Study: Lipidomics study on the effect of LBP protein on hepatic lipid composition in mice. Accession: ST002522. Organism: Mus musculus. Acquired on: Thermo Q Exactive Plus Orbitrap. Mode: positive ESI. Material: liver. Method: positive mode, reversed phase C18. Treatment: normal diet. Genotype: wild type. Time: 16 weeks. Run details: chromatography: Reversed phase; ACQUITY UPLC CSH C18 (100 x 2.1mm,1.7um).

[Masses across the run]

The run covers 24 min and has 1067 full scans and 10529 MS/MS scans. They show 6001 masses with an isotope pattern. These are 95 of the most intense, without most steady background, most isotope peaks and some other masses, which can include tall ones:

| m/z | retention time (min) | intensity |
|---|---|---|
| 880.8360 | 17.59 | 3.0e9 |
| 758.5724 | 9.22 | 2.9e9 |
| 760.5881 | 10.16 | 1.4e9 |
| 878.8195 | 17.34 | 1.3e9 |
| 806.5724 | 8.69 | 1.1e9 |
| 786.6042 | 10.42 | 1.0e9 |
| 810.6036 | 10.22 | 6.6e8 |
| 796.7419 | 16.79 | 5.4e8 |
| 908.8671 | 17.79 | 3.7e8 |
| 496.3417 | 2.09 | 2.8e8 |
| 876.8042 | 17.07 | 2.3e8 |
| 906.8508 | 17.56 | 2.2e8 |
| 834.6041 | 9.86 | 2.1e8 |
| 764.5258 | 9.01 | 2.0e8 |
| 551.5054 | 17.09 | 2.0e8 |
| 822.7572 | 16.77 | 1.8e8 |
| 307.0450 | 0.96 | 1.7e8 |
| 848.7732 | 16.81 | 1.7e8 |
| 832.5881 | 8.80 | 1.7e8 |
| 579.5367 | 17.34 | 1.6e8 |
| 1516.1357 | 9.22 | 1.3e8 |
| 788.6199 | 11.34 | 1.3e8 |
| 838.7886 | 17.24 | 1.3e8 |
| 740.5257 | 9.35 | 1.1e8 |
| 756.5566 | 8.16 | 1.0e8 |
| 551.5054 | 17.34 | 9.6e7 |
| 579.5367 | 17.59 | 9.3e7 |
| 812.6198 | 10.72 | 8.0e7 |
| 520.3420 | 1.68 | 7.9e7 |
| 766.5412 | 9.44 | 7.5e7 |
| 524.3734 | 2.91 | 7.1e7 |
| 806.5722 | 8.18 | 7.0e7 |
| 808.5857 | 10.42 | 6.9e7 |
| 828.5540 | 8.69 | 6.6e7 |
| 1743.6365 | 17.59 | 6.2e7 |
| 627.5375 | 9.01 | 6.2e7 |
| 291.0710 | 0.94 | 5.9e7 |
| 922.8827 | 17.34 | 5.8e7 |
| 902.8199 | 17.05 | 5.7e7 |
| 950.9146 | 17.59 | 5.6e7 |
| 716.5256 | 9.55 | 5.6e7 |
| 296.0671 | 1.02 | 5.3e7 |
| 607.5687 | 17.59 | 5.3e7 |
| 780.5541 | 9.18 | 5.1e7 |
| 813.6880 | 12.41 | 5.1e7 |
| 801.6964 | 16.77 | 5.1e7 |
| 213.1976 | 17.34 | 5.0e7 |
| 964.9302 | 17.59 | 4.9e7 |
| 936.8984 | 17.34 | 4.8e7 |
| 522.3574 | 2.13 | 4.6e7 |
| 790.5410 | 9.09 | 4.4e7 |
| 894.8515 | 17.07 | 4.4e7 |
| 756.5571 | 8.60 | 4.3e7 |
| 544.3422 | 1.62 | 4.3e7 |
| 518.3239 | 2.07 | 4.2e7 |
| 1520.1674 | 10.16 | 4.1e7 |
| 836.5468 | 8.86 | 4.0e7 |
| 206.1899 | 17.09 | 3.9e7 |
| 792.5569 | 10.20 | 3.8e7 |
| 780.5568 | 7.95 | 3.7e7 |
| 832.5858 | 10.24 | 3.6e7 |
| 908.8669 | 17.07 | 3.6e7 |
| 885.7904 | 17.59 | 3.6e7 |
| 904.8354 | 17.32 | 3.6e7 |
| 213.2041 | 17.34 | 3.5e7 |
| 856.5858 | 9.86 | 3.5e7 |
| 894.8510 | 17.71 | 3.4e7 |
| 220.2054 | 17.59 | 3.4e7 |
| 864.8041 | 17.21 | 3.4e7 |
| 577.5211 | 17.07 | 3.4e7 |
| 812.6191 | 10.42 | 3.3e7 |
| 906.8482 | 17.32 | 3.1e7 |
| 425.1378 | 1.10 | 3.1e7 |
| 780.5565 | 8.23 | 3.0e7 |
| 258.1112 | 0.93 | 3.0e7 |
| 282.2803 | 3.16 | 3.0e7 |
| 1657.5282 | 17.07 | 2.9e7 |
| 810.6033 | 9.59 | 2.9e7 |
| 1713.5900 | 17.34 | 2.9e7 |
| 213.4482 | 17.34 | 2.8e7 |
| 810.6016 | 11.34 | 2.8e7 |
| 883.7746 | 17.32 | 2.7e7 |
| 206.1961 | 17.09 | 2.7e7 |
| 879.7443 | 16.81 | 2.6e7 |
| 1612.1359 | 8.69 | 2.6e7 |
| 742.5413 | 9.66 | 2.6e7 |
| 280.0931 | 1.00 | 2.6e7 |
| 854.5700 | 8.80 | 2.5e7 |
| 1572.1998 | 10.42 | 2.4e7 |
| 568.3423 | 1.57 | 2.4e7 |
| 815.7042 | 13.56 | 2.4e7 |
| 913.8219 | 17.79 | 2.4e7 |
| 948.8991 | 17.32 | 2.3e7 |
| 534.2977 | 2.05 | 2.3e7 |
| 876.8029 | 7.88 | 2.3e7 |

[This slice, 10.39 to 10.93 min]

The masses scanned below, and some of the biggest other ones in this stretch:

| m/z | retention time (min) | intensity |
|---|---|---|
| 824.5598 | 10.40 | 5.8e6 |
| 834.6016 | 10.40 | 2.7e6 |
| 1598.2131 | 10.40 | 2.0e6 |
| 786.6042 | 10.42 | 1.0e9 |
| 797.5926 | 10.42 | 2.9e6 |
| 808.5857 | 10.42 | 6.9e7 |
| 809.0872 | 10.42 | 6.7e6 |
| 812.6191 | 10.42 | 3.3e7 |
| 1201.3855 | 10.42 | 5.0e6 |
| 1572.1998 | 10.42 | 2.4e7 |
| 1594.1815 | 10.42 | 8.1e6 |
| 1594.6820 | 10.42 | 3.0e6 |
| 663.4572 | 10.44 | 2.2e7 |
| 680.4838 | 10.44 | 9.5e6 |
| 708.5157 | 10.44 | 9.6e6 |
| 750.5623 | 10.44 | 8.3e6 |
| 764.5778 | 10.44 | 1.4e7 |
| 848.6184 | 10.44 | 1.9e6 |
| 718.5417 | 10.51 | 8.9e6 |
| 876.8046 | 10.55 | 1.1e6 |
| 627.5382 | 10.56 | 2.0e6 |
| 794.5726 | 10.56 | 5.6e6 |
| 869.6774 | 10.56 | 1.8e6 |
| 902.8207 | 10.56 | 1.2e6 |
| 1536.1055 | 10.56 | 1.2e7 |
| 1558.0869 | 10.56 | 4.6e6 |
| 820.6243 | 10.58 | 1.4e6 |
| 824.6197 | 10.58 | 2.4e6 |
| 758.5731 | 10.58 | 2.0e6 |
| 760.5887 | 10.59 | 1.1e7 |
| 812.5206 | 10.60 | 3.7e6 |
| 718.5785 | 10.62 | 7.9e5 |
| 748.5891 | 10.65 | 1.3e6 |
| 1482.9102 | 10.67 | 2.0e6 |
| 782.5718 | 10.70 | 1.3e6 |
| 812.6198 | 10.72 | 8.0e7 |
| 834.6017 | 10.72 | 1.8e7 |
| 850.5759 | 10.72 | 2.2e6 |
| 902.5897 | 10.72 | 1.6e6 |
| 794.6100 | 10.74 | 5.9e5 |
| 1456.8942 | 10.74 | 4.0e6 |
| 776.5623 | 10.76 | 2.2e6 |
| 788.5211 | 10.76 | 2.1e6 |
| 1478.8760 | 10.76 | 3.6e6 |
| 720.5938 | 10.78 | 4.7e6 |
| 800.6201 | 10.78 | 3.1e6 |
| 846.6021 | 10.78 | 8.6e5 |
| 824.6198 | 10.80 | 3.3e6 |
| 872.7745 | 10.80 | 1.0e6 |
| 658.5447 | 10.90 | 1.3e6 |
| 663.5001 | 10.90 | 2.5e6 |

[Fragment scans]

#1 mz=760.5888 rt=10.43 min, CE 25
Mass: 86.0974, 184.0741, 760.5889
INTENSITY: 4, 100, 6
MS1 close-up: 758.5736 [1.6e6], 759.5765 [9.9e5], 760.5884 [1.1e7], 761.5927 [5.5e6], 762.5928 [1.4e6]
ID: Ion C42H83NO8P+, likely [M+H]+ of C42H82NO8P; structure open.
Assigned peaks:
- 760.5889: C42H83NO8P+ (precursor)
- 184.0741: C5H15NO4P+
- 86.0974: C5H12N+

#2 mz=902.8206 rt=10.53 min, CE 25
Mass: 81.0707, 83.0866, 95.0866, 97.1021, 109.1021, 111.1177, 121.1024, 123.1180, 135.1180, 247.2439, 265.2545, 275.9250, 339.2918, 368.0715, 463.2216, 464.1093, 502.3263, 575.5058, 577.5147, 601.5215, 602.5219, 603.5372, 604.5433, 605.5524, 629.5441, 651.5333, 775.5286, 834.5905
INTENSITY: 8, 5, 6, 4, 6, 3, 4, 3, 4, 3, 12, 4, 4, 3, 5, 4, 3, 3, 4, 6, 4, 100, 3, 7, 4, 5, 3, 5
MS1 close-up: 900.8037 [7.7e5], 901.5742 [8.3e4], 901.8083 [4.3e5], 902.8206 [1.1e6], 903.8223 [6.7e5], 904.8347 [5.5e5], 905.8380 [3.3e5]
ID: triacylglycerol; TG 54:3; C57H104O6; [M+NH4]+.
Assigned peaks:
- 339.2918: C21H39O3+
- 265.2545: C18H33O+
- 121.1024: C9H13+
- 109.1021: C8H13+
- 97.1021: C7H13+
- 95.0866: C7H11+
- 83.0866: C6H11+
- 81.0707: C6H9+

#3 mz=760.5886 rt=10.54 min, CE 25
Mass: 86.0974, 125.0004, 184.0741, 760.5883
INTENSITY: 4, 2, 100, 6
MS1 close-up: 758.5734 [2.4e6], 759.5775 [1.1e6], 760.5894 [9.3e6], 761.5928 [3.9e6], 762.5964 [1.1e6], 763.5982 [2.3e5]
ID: Ion C42H83NO8P+, likely [M+H]+ of C42H82NO8P; structure open.
Assigned peaks:
- 760.5883: C42H83NO8P+ (precursor)
- 184.0741: C5H15NO4P+

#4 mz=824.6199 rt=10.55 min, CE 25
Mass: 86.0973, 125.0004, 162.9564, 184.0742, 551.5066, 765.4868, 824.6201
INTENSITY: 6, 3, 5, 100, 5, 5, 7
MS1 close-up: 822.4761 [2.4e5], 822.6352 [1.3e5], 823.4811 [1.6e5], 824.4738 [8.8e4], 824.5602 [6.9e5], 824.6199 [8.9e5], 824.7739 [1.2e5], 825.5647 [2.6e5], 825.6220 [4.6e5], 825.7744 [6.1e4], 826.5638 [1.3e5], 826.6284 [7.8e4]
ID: Ion C47H87NO8P+, likely [M+H]+ of C47H86NO8P; structure open. Likely class: Glycerophospholipids.
Assigned peaks:
- 824.6201: C47H87NO8P+ (precursor)
- 551.5066: C35H67O4+
- 184.0742: C5H15NO4P+
- 86.0973: C5H12N+

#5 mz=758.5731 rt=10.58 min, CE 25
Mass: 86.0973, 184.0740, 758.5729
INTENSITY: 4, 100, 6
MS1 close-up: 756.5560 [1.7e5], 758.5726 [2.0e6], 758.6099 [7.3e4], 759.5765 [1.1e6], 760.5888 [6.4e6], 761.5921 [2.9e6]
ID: [M+H]+ of PC 34:2, C42H80NO8P.
Assigned peaks:
- 758.5729: C42H81NO8P+ (precursor)
- 184.0740: C5H15NO4P+

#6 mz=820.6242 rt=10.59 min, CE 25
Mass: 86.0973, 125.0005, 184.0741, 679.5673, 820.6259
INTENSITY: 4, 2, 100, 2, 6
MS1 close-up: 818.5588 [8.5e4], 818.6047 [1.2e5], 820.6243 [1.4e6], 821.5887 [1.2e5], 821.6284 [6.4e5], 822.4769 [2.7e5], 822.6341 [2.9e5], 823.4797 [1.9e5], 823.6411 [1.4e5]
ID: [M+H]+ of PC O-40:6, C48H86NO7P (rule-based lipid annotation). Sum composition; the individual chains are not resolved.
Assigned peaks:
- 820.6259: C48H87NO7P+ (precursor)
- 184.0741: C5H15NO4P+
- 86.0973: C5H12N+

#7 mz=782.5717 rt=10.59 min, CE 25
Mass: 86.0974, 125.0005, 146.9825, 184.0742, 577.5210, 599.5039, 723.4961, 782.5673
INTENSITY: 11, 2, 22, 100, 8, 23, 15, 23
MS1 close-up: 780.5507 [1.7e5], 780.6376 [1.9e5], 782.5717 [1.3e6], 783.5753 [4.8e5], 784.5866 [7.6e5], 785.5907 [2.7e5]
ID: Ion formula C42H82NNaO8P+; adduct and structure open. Likely class: Glycerophospholipids.
Assigned peaks:
- 782.5673: C42H82NNaO8P+ (precursor)
- 599.5039: C37H68NaO4+
- 577.5210: C35H70NaO4+
- 146.9825: C2H5NaO4P+
- 86.0974: C5H12N+

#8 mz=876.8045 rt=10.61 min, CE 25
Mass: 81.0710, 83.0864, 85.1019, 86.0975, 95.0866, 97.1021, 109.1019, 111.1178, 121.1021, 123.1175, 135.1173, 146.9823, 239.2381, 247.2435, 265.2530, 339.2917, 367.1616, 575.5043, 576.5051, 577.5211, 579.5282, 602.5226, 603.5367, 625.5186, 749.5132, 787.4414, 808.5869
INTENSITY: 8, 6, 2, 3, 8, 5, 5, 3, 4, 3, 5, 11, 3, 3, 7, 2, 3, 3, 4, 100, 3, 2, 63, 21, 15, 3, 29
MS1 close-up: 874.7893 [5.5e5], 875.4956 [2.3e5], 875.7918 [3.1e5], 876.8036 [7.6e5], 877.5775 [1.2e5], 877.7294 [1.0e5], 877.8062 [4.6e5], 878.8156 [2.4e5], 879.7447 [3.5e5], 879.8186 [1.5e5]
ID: Lipid: TG 52:2 (C55H102O6, [M+NH4]+).
Assigned peaks:
- 135.1173: C10H15+
- 109.1019: C8H13+
- 97.1021: C7H13+
- 95.0866: C7H11+
- 83.0864: C6H11+
- 81.0710: C6H9+

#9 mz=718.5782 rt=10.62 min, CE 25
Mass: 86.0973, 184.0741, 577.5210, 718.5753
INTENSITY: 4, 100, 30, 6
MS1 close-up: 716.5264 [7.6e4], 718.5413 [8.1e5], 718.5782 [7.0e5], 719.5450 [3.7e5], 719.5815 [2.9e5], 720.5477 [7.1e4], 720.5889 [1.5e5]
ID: Ion C40H81NO7P+, likely [M+H]+ of C40H80NO7P; structure open. Likely class: Glycerophospholipids.
Assigned peaks:
- 718.5753: C40H81NO7P+ (precursor)
- 184.0741: C5H15NO4P+

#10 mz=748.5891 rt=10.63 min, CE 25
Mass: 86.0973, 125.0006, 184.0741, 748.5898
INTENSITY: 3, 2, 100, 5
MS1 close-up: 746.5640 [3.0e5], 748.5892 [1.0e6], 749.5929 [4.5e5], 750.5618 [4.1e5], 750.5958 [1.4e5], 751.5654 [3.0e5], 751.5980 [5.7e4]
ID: Ion C41H83NO8P+, likely [M+H]+ of C41H82NO8P; structure open. Likely class: Glycerophospholipids.
Assigned peaks:
- 748.5898: C41H83NO8P+ (precursor)
- 184.0741: C5H15NO4P+

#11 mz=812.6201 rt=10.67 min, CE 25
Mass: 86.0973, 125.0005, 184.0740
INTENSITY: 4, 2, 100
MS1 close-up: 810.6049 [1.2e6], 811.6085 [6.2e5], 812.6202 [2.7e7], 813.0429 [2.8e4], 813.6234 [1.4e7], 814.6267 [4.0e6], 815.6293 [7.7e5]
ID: [M+H]+ of PC 38:3, C46H86NO8P.
Assigned peaks:
- 184.0740: C5H15NO4P+
- 86.0973: C5H12N+

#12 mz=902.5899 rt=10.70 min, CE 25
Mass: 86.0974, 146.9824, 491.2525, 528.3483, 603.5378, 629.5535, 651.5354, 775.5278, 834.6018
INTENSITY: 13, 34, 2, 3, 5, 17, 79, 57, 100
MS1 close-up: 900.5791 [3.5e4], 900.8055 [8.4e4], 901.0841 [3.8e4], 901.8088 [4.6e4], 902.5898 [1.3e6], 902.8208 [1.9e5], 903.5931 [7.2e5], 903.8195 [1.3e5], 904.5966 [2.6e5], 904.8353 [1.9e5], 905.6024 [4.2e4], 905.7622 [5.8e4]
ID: Ion formula C49H86NNaO10P+; adduct and structure open. Another ion of the same compound would help confirm this.

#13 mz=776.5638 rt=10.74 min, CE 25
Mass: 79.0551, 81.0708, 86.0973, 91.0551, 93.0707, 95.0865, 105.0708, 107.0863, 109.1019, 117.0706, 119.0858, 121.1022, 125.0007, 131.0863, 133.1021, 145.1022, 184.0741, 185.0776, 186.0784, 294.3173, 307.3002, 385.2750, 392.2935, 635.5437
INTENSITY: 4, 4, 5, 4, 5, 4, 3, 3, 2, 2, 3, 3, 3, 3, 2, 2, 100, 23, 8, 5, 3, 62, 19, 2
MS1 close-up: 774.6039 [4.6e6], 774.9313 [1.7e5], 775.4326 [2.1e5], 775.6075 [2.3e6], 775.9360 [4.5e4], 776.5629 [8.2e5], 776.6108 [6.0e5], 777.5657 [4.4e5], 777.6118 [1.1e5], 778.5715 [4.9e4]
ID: Ion formula C45H79NO7P+; adduct and structure open. Likely class: Glycerophospholipids.
Assigned peaks:
- 385.2750: C18H42O6P+
- 294.3173: C20H40N+
- 184.0741: C5H15NO4P+
- 95.0865: C7H11+
- 93.0707: C7H9+
- 86.0973: C5H12N+
- 81.0708: C6H9+

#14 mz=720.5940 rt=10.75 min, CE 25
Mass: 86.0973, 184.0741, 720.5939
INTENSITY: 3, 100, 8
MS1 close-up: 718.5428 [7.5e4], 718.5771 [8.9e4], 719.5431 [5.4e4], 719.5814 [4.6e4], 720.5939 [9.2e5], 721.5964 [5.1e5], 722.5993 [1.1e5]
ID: Ion formula C40H83NO7P+; adduct and structure open. Likely class: Glycerophospholipids.
Assigned peaks:
- 720.5939: C40H83NO7P+ (precursor)
- 184.0741: C5H15NO4P+

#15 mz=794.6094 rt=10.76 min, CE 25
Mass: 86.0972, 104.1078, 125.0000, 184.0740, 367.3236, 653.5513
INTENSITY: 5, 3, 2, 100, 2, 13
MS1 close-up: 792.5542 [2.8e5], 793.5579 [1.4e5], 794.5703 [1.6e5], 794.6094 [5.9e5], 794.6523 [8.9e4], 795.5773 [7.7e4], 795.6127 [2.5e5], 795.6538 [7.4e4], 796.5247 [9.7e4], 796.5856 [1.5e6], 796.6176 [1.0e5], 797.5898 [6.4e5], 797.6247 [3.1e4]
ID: [M+H]+ of PC O-38:5, C46H84NO7P (rule-based lipid annotation).
Assigned peaks:
- 653.5513: C36H78O7P+
- 184.0740: C5H15NO4P+
- 86.0972: C5H12N+

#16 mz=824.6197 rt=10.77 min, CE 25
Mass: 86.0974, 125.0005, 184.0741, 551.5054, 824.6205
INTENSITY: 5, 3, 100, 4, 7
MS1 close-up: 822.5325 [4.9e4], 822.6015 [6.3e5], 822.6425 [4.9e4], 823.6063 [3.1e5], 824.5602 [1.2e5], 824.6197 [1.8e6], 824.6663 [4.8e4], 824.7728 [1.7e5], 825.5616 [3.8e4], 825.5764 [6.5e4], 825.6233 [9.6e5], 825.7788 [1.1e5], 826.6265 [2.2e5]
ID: Ion formula C47H87NO8P+; adduct and structure open.
Assigned peaks:
- 824.6205: C47H87NO8P+ (precursor)
- 184.0741: C5H15NO4P+
- 86.0974: C5H12N+

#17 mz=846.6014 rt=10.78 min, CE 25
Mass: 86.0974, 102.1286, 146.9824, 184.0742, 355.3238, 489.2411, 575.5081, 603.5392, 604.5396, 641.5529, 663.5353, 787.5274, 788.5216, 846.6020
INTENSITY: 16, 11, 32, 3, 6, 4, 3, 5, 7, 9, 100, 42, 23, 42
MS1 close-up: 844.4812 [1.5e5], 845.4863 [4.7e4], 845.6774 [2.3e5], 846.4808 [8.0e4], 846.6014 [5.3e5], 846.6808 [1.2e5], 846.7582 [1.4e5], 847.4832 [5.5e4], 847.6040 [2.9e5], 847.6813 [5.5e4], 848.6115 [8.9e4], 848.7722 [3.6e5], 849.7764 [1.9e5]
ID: Ion formula C47H86NNaO8P+; adduct and structure open.

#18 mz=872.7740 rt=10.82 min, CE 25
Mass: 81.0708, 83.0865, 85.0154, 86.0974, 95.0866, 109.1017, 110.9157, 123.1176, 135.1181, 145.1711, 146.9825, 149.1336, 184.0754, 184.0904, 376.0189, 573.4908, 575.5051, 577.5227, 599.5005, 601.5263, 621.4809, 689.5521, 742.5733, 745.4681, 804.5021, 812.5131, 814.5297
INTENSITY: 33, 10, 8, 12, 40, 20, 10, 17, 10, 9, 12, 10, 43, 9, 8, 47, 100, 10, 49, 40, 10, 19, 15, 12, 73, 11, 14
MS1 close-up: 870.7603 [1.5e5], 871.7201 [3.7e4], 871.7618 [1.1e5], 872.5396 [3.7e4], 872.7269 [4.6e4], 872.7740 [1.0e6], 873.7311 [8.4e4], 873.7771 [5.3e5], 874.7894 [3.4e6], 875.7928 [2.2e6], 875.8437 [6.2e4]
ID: Precursor ion composition C55H102NO6+; no structure assigned.
Assigned peaks:
- 601.5263: C39H69O4+
- 577.5227: C37H69O4+
- 573.4908: C37H65O4+
- 149.1336: C11H17+
- 135.1181: C10H15+
- 123.1176: C9H15+
- 109.1017: C8H13+
- 95.0866: C7H11+
- 86.0974: C5H12N+
- 83.0865: C6H11+
- 81.0708: C6H9+

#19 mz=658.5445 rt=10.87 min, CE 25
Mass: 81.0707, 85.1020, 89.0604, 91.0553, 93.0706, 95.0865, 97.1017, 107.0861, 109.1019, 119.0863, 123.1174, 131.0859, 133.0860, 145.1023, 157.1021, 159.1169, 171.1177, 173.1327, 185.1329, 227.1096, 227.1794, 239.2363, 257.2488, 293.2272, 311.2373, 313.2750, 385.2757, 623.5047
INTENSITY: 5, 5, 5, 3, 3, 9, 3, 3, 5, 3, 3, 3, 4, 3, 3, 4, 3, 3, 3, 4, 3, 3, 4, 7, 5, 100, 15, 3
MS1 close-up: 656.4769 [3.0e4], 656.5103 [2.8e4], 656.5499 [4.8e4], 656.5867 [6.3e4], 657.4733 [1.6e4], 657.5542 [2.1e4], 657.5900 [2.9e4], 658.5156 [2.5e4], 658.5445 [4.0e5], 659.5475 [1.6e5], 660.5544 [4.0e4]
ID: Level 3: DG 16:0_22:6 | C41H68O5 | [M+NH4]+.
Assigned peaks:
- 385.2757: C25H37O3+
- 109.1019: C8H13+
- 95.0865: C7H11+
- 85.1020: C6H13+
- 81.0707: C6H9+

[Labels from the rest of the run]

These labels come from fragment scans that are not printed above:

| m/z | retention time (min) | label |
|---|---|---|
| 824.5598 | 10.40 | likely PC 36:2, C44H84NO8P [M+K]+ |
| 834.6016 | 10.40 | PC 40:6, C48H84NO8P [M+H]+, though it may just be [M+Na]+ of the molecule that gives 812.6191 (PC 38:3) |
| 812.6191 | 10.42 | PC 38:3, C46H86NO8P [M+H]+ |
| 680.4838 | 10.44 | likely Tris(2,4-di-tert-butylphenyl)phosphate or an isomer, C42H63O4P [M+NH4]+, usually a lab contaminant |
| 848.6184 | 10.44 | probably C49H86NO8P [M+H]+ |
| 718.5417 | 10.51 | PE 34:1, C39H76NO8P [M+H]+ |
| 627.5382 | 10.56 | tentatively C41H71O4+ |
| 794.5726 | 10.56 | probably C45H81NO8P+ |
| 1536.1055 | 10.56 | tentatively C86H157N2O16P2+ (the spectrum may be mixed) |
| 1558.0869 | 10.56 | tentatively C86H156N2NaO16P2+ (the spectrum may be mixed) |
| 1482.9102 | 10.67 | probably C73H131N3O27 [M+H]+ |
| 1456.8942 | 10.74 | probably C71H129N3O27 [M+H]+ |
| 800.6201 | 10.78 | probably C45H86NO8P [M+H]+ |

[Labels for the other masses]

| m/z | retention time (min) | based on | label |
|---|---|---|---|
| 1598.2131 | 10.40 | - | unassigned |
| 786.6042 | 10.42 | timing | probably [M+H]+ of the molecule that gives 824.5598 (likely PC 36:2) |
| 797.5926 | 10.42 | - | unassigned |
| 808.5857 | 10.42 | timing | probably [M+Na]+ of the molecule that gives 824.5598 (likely PC 36:2) |
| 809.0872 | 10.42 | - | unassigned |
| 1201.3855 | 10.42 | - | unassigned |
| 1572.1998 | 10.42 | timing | probably [2M+H]+ of the molecule that gives 824.5598 (likely PC 36:2) |
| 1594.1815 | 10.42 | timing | probably [2M+Na]+ of the molecule that gives 824.5598 (likely PC 36:2) |
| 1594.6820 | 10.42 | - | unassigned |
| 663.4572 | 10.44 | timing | probably [M+H]+ of the molecule that gives 680.4838 (likely Tris(2,4-di-tert-butylphenyl)phosphate or an isomer), usually a lab contaminant |
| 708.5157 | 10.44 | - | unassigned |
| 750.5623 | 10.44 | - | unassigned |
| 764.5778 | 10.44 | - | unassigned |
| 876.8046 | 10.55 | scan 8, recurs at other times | TG 52:2, C55H102O6 [M+NH4]+ (perhaps background, or a peak's tail) |
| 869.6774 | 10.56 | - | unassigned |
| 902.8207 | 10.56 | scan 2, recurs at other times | TG 54:3, C57H104O6 [M+NH4]+ (perhaps background, or a peak's tail) |
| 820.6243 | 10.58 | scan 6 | PC O-40:6, C48H86NO7P [M+H]+ |
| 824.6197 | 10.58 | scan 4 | probably C47H86NO8P [M+H]+ |
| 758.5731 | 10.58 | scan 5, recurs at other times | PC 34:2, C42H80NO8P [M+H]+ (perhaps background, or a peak's tail) |
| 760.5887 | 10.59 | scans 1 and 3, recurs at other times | probably C42H82NO8P [M+H]+ (perhaps background, or a peak's tail) |
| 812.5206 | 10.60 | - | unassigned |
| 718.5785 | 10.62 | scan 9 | probably C40H80NO7P [M+H]+ |
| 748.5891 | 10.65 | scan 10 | probably C41H82NO8P [M+H]+ |
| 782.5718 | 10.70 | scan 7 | C42H82NNaO8P+ |
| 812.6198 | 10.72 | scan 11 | PC 38:3, C46H86NO8P [M+H]+ |
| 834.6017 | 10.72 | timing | probably [M+Na]+ of the molecule that gives 812.6198 (PC 38:3) |
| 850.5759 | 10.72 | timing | probably [M+K]+ of the molecule that gives 812.6198 (PC 38:3) |
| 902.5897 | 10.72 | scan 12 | probably C49H86NNaO10P+ |
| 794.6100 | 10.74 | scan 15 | PC O-38:5, C46H84NO7P [M+H]+ |
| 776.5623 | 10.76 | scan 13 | C45H79NO7P+ |
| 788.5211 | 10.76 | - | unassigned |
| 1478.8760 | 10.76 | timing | probably [M+Na]+ of the molecule that gives 1456.8942 (C71H129N3O27) |
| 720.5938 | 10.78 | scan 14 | C40H83NO7P+ |
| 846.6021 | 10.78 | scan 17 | probably C47H86NNaO8P+ |
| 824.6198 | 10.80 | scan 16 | C47H87NO8P+ |
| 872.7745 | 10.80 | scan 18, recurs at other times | C55H102NO6+ (perhaps background, or a peak's tail) |
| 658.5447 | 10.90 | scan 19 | DG 16:0_22:6, C41H68O5 [M+NH4]+ |
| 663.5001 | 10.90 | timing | probably [M+Na]+ of the molecule that gives 658.5447 (DG 16:0_22:6) |

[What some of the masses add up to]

- At 10.40 min, 5 masses probably come from one molecule, likely PC 36:2 (C44H84NO8P): 824.5598 [M+K]+, 786.6042 [M+H]+, 808.5857 [M+Na]+, 1572.1998 [2M+H]+ and 1594.1815 [2M+Na]+.
- At 10.44 min, 2 masses probably come from one molecule, likely Tris(2,4-di-tert-butylphenyl)phosphate or an isomer (C42H63O4P), usually a lab contaminant: 680.4838 [M+NH4]+ and 663.4572 [M+H]+.
- At 10.72 min, 3 masses probably come from one molecule, PC 38:3 (C46H86NO8P): 812.6198 [M+H]+, 834.6017 [M+Na]+ and 850.5759 [M+K]+.
- At 10.74 min, 2 masses probably come from one molecule, C71H129N3O27: 1456.8942 [M+H]+ and 1478.8760 [M+Na]+.
- At 10.90 min, 2 masses probably come from one molecule, DG 16:0_22:6 (C41H68O5): 658.5447 [M+NH4]+ and 663.5001 [M+Na]+.